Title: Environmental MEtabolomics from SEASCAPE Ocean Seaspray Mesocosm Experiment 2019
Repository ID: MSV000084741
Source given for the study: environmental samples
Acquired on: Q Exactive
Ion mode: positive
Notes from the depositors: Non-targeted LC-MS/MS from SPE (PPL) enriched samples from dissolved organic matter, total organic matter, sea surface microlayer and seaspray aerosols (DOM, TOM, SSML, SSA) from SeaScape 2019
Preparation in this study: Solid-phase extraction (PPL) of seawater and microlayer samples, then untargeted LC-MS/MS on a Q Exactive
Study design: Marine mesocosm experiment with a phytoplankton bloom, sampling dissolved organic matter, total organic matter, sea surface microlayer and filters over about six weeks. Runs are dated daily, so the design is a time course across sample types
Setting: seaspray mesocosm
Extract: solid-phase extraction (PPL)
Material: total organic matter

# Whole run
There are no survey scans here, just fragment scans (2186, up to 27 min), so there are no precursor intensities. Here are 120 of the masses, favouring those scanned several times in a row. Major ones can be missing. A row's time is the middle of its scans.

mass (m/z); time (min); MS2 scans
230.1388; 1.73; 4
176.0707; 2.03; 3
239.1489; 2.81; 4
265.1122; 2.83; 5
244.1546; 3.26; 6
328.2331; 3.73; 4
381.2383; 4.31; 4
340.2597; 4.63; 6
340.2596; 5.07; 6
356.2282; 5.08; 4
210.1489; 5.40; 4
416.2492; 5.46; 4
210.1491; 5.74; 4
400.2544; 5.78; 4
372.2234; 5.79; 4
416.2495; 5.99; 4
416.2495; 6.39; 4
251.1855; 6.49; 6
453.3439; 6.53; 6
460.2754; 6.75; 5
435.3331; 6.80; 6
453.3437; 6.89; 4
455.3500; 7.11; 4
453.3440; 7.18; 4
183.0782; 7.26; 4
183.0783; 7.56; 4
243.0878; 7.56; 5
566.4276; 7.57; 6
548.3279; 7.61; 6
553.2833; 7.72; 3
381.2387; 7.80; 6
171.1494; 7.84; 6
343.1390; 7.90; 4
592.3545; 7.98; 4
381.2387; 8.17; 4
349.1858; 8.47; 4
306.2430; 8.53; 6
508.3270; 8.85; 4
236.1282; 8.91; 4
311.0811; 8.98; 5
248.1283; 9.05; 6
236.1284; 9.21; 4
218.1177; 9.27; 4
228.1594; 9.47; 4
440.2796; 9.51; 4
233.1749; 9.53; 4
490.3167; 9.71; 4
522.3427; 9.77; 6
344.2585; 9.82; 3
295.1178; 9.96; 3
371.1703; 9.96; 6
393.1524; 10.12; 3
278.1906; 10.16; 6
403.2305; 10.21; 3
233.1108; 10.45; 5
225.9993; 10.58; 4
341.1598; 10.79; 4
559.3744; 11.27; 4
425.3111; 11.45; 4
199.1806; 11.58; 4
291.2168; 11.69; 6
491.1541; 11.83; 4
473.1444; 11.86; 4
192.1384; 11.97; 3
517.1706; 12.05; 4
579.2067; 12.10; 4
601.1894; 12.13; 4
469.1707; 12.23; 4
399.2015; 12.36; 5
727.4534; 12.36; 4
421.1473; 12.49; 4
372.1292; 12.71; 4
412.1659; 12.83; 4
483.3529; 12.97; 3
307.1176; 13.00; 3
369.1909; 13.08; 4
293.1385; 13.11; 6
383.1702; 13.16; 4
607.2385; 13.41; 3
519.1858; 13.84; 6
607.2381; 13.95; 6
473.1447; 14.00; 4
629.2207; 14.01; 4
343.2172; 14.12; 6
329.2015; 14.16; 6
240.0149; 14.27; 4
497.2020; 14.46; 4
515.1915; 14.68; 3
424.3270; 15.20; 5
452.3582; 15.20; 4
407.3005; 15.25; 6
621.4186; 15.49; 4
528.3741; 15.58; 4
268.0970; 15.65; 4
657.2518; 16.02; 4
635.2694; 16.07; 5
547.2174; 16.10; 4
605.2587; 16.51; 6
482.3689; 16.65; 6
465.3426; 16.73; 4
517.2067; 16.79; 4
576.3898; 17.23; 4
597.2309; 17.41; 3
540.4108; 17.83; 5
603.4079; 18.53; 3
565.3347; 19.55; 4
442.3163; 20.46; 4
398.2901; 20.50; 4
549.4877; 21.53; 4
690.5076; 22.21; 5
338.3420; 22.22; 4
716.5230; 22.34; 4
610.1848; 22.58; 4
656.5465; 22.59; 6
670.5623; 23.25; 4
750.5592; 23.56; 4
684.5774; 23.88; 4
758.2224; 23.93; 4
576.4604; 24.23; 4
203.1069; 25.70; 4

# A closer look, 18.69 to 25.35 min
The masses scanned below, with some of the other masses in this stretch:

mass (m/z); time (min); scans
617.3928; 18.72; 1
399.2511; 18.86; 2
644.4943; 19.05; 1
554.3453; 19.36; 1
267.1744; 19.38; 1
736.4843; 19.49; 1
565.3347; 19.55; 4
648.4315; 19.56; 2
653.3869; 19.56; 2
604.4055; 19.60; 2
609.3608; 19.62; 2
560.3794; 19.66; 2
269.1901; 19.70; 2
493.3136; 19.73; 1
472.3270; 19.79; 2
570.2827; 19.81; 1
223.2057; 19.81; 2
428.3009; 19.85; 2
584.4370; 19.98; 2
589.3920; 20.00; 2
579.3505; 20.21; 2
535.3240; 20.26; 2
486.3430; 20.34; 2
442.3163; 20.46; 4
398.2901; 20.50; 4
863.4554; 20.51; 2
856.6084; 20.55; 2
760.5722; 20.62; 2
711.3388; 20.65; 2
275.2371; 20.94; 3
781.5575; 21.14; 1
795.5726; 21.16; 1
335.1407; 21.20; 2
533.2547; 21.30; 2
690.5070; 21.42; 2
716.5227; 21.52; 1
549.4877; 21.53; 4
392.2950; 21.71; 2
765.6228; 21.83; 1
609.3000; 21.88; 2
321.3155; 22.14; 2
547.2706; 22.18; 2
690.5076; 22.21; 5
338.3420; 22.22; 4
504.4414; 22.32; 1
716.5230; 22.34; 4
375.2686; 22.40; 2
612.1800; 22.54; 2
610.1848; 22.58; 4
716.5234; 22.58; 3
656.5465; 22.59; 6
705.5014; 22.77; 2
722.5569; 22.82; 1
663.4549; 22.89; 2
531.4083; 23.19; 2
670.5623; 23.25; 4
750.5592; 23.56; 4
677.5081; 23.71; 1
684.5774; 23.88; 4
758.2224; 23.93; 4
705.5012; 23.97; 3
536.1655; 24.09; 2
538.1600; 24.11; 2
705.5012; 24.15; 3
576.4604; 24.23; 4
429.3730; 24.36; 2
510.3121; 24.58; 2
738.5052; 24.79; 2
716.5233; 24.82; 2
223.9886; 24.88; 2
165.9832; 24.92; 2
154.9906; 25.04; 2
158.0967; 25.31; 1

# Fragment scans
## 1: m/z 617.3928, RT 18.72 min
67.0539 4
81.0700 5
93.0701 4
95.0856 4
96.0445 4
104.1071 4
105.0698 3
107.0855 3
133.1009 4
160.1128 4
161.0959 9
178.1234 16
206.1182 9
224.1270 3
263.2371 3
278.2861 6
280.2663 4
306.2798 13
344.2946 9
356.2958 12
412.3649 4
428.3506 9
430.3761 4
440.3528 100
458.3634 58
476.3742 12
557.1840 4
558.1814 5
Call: Precursor loses C2H8NO4P to 476.3742. By mass alone: 161.0959 C11H13O+, 81.0700 C6H9+. No formula scored well. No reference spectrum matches.

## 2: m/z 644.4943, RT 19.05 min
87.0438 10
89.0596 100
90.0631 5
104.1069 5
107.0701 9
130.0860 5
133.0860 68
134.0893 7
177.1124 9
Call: Likely formula C32H66O11 ([M+NH4]+, ion C32H70NO11+).
Peaks: 177.1124 C8H17O4+; 133.0860 C6H13O3+; 107.0701 C4H11O3+; 89.0596 C4H9O2+; 87.0438 C4H7O2+
Chance of each structure for C32H66O11 [M+NH4]+: CCCCCCCCCCCCOCCOCCOCCOCCOCCOCCOCCOCCOCCOCCO 0.37; CC(C)CC(C)CC(CC(C)C)OCCOCCOCCOCCOCCOCCOCCOCCOCCOCCO 0.06; CCCCCCCCCCC(C)OCCOCCOCCOCCOCCOCCOCCOCCOCCOCCO (in silico) 0.04; other 0.53

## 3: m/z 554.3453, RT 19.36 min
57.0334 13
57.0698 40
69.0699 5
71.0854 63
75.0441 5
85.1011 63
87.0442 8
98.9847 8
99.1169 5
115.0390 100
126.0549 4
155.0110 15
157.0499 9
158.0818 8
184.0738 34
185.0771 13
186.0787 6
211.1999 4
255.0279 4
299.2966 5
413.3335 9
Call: By mass alone: 157.0499 C7H9O4+, 115.0390 C5H7O3+, 87.0442 C4H7O2+, 85.1011 C6H13+, 75.0441 C3H7O2+, 71.0854 C5H11+, 69.0699 C5H9+, 57.0698 C4H9+, 57.0334 C3H5O+. No formula scored well. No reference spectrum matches.

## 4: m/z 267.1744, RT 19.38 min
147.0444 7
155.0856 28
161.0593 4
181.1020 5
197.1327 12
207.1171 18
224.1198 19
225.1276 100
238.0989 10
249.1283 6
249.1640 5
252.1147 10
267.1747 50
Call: Composition C19H23O+; not identified further.
Peaks: 267.1747 precursor; 249.1640 C19H21+; 225.1276 C16H17O+; 224.1198 C16H16O+•; 207.1171 C16H15+; 197.1327 C15H17+; 181.1020 C14H13+; 155.0856 C12H11+

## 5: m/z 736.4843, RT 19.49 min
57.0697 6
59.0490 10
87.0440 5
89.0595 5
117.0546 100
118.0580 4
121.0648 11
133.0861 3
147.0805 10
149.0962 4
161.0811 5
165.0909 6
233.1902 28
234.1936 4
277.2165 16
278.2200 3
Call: Likely formula C37H66O13 ([M+NH4]+, ion C37H70NO13+).
Peaks: 277.2165 C18H29O2+; 233.1902 C16H25O+; 165.0909 C10H13O2+; 161.0811 C7H13O4+; 147.0805 C10H11O+; 121.0648 C8H9O+; 117.0546 C5H9O3+; 89.0595 C4H9O2+; 87.0440 C4H7O2+; 59.0490 C3H7O+; 57.0697 C4H9+
Chance of each structure for C37H66O13 [M+NH4]+: CCCCCCCCc1ccc(OCCOCCOCCOCCOCCOCCOCCOCCOCCOCCOCC(=O)OC)cc1 0.21; COC(=O)COCCOCCOCCOCCOCCOCCOCCOCCOCCOCCOc1ccc(C(C)(C)CC(C)(C)C)cc1 (in silico) 0.07; other 0.72

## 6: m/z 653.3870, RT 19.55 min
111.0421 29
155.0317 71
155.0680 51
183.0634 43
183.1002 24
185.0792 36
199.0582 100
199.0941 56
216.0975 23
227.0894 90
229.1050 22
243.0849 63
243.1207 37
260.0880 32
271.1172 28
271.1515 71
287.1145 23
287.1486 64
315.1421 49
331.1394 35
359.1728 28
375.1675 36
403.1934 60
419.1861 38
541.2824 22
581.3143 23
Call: Likely formula C33H58O11 ([M+Na]+, ion C33H58NaO11+). This ion alone may not settle the call.
Peaks: 403.1934 C17H32NaO9+; 331.1394 C15H23O8+; 315.1421 C13H24NaO7+; 287.1486 C14H23O6+; 271.1515 C12H24NaO5+; 271.1172 C13H19O6+; 243.1207 C10H20NaO5+; 243.0849 C9H16NaO6+; 229.1050 C9H18NaO5+; 227.0894 C9H16NaO5+; 199.0941 C8H16NaO4+; 199.0582 C7H12NaO5+; 185.0792 C7H14NaO4+; 183.1002 C8H16NaO3+; 183.0634 C7H12NaO4+; 155.0680 C6H12NaO3+; 155.0317 C5H8NaO4+; 111.0421 C4H8NaO2+

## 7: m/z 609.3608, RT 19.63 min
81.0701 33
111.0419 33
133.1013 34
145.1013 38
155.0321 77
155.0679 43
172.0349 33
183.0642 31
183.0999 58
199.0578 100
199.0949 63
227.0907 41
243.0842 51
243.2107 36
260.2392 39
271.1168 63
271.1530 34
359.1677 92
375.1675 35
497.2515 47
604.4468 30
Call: Likely formula C31H54O10 ([M+Na]+, ion C31H54NaO10+).
Peaks: 359.1677 C15H28NaO8+; 271.1168 C13H19O6+; 243.2107 C18H27+; 243.0842 C9H16NaO6+; 227.0907 C11H15O5+; 199.0949 C8H16NaO4+; 199.0578 C7H12NaO5+; 183.0999 C8H16NaO3+; 155.0679 C6H12NaO3+; 155.0321 C5H8NaO4+; 145.1013 C11H13+; 133.1013 C10H13+; 111.0419 C4H8NaO2+; 81.0701 C6H9+
Chance of each structure for C31H54O10 [M+Na]+: CCCCCCCCc1ccc(OCCOCCOCCOCCOCCOCCOCCOCC(=O)OC)cc1 0.16; COC(=O)COCCOCCOCCOCCOCCOCCOCCOc1ccc(C(C)(C)CC(C)(C)C)cc1 (in silico) 0.07; other 0.77

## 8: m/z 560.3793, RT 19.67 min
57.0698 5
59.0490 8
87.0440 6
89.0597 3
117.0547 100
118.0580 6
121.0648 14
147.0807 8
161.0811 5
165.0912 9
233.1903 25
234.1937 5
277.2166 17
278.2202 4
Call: Likely formula C29H50O9 ([M+NH4]+, ion C29H54NO9+).
Peaks: 277.2166 C18H29O2+; 233.1903 C16H25O+; 165.0912 C10H13O2+; 161.0811 C7H13O4+; 147.0807 C10H11O+; 121.0648 C8H9O+; 117.0547 C5H9O3+; 87.0440 C4H7O2+; 59.0490 C3H7O+; 57.0698 C4H9+
Chance of each structure for C29H50O9 [M+NH4]+: COC(=O)COCCOCCOCCOCCOCCOCCOc1ccc(C(C)(C)CC(C)(C)C)cc1 (in silico) 0.22; CCCCCCCCc1ccc(OCCOCCOCCOCCOCCOCCOCC(=O)OC)cc1 0.04; other 0.74

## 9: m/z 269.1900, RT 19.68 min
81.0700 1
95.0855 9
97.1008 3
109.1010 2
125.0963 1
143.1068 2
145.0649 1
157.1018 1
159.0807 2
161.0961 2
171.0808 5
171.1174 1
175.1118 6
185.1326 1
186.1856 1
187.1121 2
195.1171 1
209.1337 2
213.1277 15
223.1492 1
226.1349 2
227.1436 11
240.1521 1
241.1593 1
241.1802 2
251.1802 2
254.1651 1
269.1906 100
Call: Composition C19H25O+; not identified further.
Peaks: 269.1906 precursor; 251.1802 C19H23+; 241.1593 C17H21O+; 227.1436 C16H19O+; 226.1349 C16H18O+•; 223.1492 C17H19+; 213.1277 C15H17O+; 195.1171 C15H15+; 187.1121 C13H15O+; 185.1326 C14H17+; 175.1118 C12H15O+; 171.1174 C13H15+; 171.0808 C12H11O+; 161.0961 C11H13O+; 159.0807 C11H11O+; 157.1018 C12H13+; 145.0649 C10H9O+; 125.0963 C8H13O+; 109.1010 C8H13+; 97.1008 C7H13+; 95.0855 C7H11+; 81.0700 C6H9+

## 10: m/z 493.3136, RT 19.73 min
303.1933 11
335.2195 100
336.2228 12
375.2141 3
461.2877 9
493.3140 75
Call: Likely formula C26H46O7 ([M+Na]+, ion C26H46NaO7+).
Peaks: 493.3140 precursor; 461.2877 C25H42NaO6+; 335.2195 C18H32NaO4+; 303.1933 C17H28NaO3+

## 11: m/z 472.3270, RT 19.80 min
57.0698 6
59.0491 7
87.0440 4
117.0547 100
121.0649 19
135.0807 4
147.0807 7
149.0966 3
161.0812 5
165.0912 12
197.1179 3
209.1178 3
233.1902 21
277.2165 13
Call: Likely formula C25H42O7 ([M+NH4]+, ion C25H46NO7+).
Peaks: 277.2165 C18H29O2+; 233.1902 C16H25O+; 165.0912 C10H13O2+; 161.0812 C7H13O4+; 147.0807 C10H11O+; 135.0807 C9H11O+; 121.0649 C8H9O+; 117.0547 C5H9O3+; 59.0491 C3H7O+; 57.0698 C4H9+
Chance of each structure for C25H42O7 [M+NH4]+: COC(=O)COCCOCCOCCOCCOc1ccc(C(C)(C)CC(C)(C)C)cc1 (in silico) 0.21; CCCCCCCCc1ccc(OCCOCCOCCOCCOCC(=O)OC)cc1 0.04; other 0.75

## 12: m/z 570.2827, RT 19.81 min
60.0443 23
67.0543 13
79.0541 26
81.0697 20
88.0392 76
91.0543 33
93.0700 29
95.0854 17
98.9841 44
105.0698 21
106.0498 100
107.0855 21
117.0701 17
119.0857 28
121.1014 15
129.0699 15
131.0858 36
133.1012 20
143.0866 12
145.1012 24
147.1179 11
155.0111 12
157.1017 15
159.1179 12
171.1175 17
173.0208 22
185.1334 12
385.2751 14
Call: Level 3: C28H44NO9P | [M+H]+ | LPS 22:6 or isomer.
Peaks: 185.1334 C14H17+; 173.0208 C3H10O6P+; 171.1175 C13H15+; 157.1017 C12H13+; 155.0111 C3H8O5P+; 145.1012 C11H13+; 143.0866 C11H11+; 133.1012 C10H13+; 131.0858 C10H11+; 129.0699 C10H9+; 121.1014 C9H13+; 119.0857 C9H11+; 117.0701 C9H9+; 107.0855 C8H11+; 106.0498 C3H8NO3+; 105.0698 C8H9+; 98.9841 H4O4P+; 95.0854 C7H11+; 93.0700 C7H9+; 91.0543 C7H7+

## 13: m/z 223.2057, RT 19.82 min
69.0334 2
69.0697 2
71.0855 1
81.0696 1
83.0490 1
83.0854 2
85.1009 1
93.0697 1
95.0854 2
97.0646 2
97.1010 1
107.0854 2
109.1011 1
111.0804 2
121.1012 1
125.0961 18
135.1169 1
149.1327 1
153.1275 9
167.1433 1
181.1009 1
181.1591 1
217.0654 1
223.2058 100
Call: Likely formula C15H26O ([M+H]+, ion C15H27O+).
Peaks: 223.2058 precursor; 167.1433 C11H19O+; 153.1275 C10H17O+; 135.1169 C10H15+; 125.0961 C8H13O+; 121.1012 C9H13+; 111.0804 C7H11O+; 109.1011 C8H13+; 107.0854 C8H11+; 97.0646 C6H9O+; 95.0854 C7H11+; 93.0697 C7H9+; 85.1009 C6H13+; 83.0854 C6H11+; 83.0490 C5H7O+; 81.0696 C6H9+; 69.0697 C5H9+; 69.0334 C4H5O+
Chance of each structure for C15H26O [M+H]+: 3-heptyl-5,5-dimethylcyclohex-2-en-1-one, CCCCCCCC1=CC(=O)CC(C)(C)C1 0.43; other 0.57

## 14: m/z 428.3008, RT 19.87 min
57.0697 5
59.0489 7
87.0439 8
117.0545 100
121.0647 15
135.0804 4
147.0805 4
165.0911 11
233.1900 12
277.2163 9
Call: Composition C23H42NO6+; not identified further.
Peaks: 277.2163 C18H29O2+; 233.1900 C16H25O+; 165.0911 C10H13O2+; 135.0804 C9H11O+; 121.0647 C8H9O+; 117.0545 C5H9O3+; 87.0439 C4H7O2+; 59.0489 C3H7O+; 57.0697 C4H9+

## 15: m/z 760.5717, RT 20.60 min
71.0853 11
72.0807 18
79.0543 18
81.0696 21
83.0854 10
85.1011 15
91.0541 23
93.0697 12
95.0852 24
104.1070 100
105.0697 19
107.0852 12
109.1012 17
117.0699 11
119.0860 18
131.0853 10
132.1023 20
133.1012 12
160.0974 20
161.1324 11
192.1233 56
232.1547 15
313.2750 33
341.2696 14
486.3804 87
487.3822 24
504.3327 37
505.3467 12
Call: Likely formula C45H77NO8 ([M+H]+, ion C45H78NO8+).
Peaks: 504.3327 C29H46NO6+; 486.3804 C27H52NO6+; 341.2696 C20H37O4+; 232.1547 C11H22NO4+; 192.1233 C8H18NO4+; 161.1324 C12H17+; 160.0974 C7H14NO3+; 133.1012 C10H13+; 132.1023 C6H14NO2+; 131.0853 C10H11+; 119.0860 C9H11+; 117.0699 C9H9+; 109.1012 C8H13+; 107.0852 C8H11+; 105.0697 C8H9+; 104.1070 C5H14NO+; 95.0852 C7H11+; 93.0697 C7H9+; 91.0541 C7H7+; 85.1011 C6H13+; 83.0854 C6H11+; 81.0696 C6H9+; 79.0543 C6H7+; 72.0807 C4H10N+; 71.0853 C5H11+

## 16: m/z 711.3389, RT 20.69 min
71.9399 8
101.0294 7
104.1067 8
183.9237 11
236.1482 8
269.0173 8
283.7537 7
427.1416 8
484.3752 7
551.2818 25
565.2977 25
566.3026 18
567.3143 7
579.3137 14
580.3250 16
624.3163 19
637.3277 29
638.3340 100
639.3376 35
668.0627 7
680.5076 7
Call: Best ion formula, uncertain: C40H47N4O8+. A better scan would help confirm this.
Peaks: 638.3340 C39H46N2O6+•; 637.3277 C39H45N2O6+; 579.3137 C39H39N4O+; 566.3026 C35H40N3O4+; 565.2977 C38H37N4O+; 551.2818 C37H35N4O+; 104.1067 C5H14NO+

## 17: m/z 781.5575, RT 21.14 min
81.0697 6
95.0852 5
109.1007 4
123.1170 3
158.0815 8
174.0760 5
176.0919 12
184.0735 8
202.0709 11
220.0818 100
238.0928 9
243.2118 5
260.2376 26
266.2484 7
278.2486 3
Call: By mass alone: 174.0760 C7H12NO4+, 158.0815 C7H12NO3+, 81.0697 C6H9+. No formula scored well. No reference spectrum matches.

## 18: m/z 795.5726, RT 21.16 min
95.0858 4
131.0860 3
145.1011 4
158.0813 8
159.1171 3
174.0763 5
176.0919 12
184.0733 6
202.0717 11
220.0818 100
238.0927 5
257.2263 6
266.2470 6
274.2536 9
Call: By mass alone: 174.0763 C7H12NO4+, 158.0813 C7H12NO3+. No formula scored well. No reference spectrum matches.

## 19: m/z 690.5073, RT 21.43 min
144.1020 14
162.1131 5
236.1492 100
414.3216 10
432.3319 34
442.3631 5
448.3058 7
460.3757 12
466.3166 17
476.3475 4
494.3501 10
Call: Composition C37H73NO8P+; not identified further. A better scan would help confirm this.
Peaks: 414.3216 C23H44NO5+; 236.1492 C10H22NO5+; 162.1131 C7H16NO3+; 144.1020 C7H14NO2+

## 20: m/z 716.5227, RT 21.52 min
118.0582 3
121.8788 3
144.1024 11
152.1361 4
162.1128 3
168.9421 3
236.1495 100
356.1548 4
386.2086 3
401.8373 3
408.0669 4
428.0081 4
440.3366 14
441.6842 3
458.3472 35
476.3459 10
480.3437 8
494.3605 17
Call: Best ion formula, uncertain: C39H75NO8P+.
Peaks: 494.3605 C25H53NO6P+; 480.3437 C24H51NO6P+; 440.3366 C25H46NO5+; 236.1495 C10H22NO5+; 144.1024 C7H14NO2+

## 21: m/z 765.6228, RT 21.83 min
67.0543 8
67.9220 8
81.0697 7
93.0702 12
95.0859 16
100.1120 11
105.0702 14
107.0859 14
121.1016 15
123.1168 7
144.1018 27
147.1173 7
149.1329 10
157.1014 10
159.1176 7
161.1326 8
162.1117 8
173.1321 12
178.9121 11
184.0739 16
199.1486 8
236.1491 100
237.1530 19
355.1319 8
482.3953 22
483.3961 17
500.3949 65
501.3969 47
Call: By mass alone: 173.1321 C13H17+, 161.1326 C12H17+, 157.1014 C12H13+, 149.1329 C11H17+, 147.1173 C11H15+, 144.1018 C7H14NO2+, 123.1168 C9H15+, 121.1016 C9H13+, 107.0859 C8H11+, 105.0702 C8H9+, 100.1120 C6H14N+, 95.0859 C7H11+, 93.0702 C7H9+, 81.0697 C6H9+, 67.0543 C5H7+. No formula scored well. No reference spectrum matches.

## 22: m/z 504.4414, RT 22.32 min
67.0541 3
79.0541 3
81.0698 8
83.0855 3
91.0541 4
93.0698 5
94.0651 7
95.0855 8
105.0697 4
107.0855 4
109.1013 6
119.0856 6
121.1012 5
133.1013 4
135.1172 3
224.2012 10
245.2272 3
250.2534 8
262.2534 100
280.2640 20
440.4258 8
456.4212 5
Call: Best ion formula, uncertain: C32H58NO3+.
Peaks: 456.4212 C31H54NO+; 440.4258 C31H54N+; 280.2640 C18H34NO+; 262.2534 C18H32N+; 250.2534 C17H32N+; 224.2012 C14H26NO+; 133.1013 C10H13+; 121.1012 C9H13+; 119.0856 C9H11+; 109.1013 C8H13+; 95.0855 C7H11+; 94.0651 C6H8N+; 93.0698 C7H9+; 81.0698 C6H9+

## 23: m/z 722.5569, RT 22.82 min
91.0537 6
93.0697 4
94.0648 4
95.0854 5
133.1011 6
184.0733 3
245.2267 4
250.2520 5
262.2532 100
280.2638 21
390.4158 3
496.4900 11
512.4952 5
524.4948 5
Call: By mass alone: 133.1011 C10H13+, 95.0854 C7H11+. No formula scored well. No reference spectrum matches. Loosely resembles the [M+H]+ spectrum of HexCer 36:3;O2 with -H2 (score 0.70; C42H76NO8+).

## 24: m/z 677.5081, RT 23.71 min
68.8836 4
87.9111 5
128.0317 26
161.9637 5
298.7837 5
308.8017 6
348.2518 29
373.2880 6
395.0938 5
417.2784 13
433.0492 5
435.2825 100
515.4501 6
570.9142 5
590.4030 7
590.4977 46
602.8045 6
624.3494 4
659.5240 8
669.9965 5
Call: Likely formula C37H70N2O7 ([M+Na]+, ion C37H70N2NaO7+). Likely class: Carboxylic acids and derivatives. A better scan would help confirm this.
Peaks: 590.4977 C33H68NO7+; 590.4030 C32H57NNaO7+; 435.2825 C22H40N2NaO5+; 348.2518 C19H35NNaO3+; 128.0317 C3H7NNaO3+
Chance of each structure for C37H70N2O7 [M+Na]+: CC(C)CCCCCCCCCCCC(=O)OC(CCCCCCCCCCCC(C)C)CC(=O)NCC(=O)NC(CO)C(=O)O 0.43; NAGlySer 15:0/17:0, CCCCCCCCCCCCCCC(=O)OC(CCCCCCCC)CCCCCCCC(=O)NCC(=O)NC(CO)C(=O)O 0.06; CCCC(C)CCCCCCCCCC(CC(=O)NCC(=O)NC(CO)C(=O)O)OC(=O)CCCCCCCCCCCC(C)C 0.04; other 0.47

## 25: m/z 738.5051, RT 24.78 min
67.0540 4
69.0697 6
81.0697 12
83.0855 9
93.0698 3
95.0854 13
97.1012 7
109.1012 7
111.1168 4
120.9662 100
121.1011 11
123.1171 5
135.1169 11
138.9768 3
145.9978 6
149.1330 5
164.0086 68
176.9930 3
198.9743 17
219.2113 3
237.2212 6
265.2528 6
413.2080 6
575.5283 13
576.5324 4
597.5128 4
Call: Composition C39H74NNaO8P+; not identified further.
Peaks: 413.2080 C21H34O6P+; 265.2528 C18H33O+; 237.2212 C16H29O+; 164.0086 C2H8NNaO4P+; 149.1330 C11H17+; 145.9978 C2H6NNaO3P+; 135.1169 C10H15+; 123.1171 C9H15+; 121.1011 C9H13+; 109.1012 C8H13+; 97.1012 C7H13+; 95.0854 C7H11+; 83.0855 C6H11+; 81.0697 C6H9+; 69.0697 C5H9+

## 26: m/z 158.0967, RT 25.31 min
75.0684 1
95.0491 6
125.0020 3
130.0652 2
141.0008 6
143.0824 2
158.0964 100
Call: Precursor loses C2H4 to 130.0652. By mass alone: 130.0652 C9H8N+. No formula scored well. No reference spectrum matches.

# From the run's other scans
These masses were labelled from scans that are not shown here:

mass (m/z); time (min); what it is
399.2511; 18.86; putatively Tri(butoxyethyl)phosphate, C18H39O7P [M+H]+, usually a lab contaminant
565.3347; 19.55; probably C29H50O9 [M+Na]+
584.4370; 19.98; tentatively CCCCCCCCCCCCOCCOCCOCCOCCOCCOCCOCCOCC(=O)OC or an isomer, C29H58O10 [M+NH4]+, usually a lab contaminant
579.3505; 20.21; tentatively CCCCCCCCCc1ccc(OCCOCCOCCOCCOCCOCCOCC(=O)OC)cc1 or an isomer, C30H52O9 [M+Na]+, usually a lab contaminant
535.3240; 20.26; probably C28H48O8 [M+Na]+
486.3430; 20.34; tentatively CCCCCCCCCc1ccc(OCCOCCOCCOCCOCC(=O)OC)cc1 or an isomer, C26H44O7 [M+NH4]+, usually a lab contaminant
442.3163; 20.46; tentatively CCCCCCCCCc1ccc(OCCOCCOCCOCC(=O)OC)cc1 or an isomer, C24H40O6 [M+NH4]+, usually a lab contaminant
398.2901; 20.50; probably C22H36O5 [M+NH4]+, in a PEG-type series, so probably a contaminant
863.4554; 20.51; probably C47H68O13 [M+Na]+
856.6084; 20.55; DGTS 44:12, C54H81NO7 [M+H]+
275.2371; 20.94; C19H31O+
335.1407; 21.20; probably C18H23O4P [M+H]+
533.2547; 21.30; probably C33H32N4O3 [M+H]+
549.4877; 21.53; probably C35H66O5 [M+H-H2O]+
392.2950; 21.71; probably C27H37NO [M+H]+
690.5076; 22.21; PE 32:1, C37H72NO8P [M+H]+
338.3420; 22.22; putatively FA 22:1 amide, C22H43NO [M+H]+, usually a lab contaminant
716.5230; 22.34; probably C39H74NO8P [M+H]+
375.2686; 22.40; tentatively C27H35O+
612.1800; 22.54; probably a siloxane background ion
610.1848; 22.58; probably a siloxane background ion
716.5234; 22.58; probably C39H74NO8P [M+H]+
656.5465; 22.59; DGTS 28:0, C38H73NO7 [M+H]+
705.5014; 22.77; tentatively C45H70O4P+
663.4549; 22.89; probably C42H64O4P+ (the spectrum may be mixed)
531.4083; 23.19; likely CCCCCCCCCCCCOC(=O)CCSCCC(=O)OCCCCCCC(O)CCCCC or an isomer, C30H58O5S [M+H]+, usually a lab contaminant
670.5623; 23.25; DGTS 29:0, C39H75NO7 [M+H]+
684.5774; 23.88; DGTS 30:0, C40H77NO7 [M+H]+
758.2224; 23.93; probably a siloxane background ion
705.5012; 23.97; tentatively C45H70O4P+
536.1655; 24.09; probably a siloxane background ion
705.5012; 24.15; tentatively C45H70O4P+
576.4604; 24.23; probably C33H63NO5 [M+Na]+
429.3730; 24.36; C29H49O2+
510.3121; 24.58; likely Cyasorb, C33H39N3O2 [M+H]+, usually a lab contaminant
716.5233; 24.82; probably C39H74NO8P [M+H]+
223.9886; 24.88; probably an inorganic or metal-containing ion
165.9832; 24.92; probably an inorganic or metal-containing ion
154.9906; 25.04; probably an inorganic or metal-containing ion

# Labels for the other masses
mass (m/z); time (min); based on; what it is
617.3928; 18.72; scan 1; not assigned
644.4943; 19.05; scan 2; probably C32H66O11 [M+NH4]+
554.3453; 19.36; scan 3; not assigned
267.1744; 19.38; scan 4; C19H23O+
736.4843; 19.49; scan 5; probably C37H66O13 [M+NH4]+
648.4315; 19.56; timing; probably [M+NH4]+ of the molecule that gives 653.3869 (C33H58O11)
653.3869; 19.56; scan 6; probably C33H58O11 [M+Na]+
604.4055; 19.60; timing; probably [M+NH4]+ of the molecule that gives 609.3608 (C31H54O10)
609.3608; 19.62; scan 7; probably C31H54O10 [M+Na]+
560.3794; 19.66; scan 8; probably C29H50O9 [M+NH4]+, in a PEG-type series, so probably a contaminant
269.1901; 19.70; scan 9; C19H25O+
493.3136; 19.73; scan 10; probably C26H46O7 [M+Na]+
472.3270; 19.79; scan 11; probably C25H42O7 [M+NH4]+, in a PEG-type series, so probably a contaminant
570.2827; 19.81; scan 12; tentatively LPS 22:6 or an isomer, C28H44NO9P [M+H]+
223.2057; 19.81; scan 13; probably C15H26O [M+H]+
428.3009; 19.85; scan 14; C23H42NO6+, in a PEG-type series, so probably a contaminant
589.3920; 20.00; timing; probably [M+Na]+ of the molecule that gives 584.4370 (tentatively CCCCCCCCCCCCOCCOCCOCCOCCOCCOCCOCCOCC(=O)OC or an isomer), usually a lab contaminant
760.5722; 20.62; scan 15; probably C45H77NO8 [M+H]+
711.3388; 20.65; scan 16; tentatively C40H47N4O8+
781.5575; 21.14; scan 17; not assigned
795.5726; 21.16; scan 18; not assigned
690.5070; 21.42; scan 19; probably C37H73NO8P+
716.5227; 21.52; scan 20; tentatively C39H75NO8P+
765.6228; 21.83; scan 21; not assigned
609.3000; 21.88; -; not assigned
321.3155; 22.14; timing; probably [M+H-NH3]+ of the molecule that gives 338.3420 (putatively FA 22:1 amide), usually a lab contaminant
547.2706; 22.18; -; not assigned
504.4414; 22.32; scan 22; tentatively C32H58NO3+
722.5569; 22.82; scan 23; not assigned
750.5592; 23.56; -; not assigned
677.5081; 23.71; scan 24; probably C37H70N2O7 [M+Na]+
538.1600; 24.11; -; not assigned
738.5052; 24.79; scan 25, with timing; probably [M+Na]+ of the molecule that gives 716.5233 (C39H74NO8P)
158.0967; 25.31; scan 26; not assigned

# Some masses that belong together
- At 19.56 min, 2 masses probably come from one molecule, C33H58O11: 653.3869 [M+Na]+ and 648.4315 [M+NH4]+.
- At 19.62 min, 2 masses probably come from one molecule, C31H54O10: 609.3608 [M+Na]+ and 604.4055 [M+NH4]+.
- At 19.98 min, 2 masses probably come from one molecule, tentatively CCCCCCCCCCCCOCCOCCOCCOCCOCCOCCOCCOCC(=O)OC or an isomer (C29H58O10), usually a lab contaminant: 584.4370 [M+NH4]+ and 589.3920 [M+Na]+.
- At 22.22 min, 2 masses probably come from one molecule, putatively FA 22:1 amide (C22H43NO), usually a lab contaminant: 338.3420 [M+H]+ and 321.3155 [M+H-NH3]+.
- At 24.82 min, 2 masses probably come from one molecule, C39H74NO8P: 716.5233 [M+H]+ and 738.5052 [M+Na]+.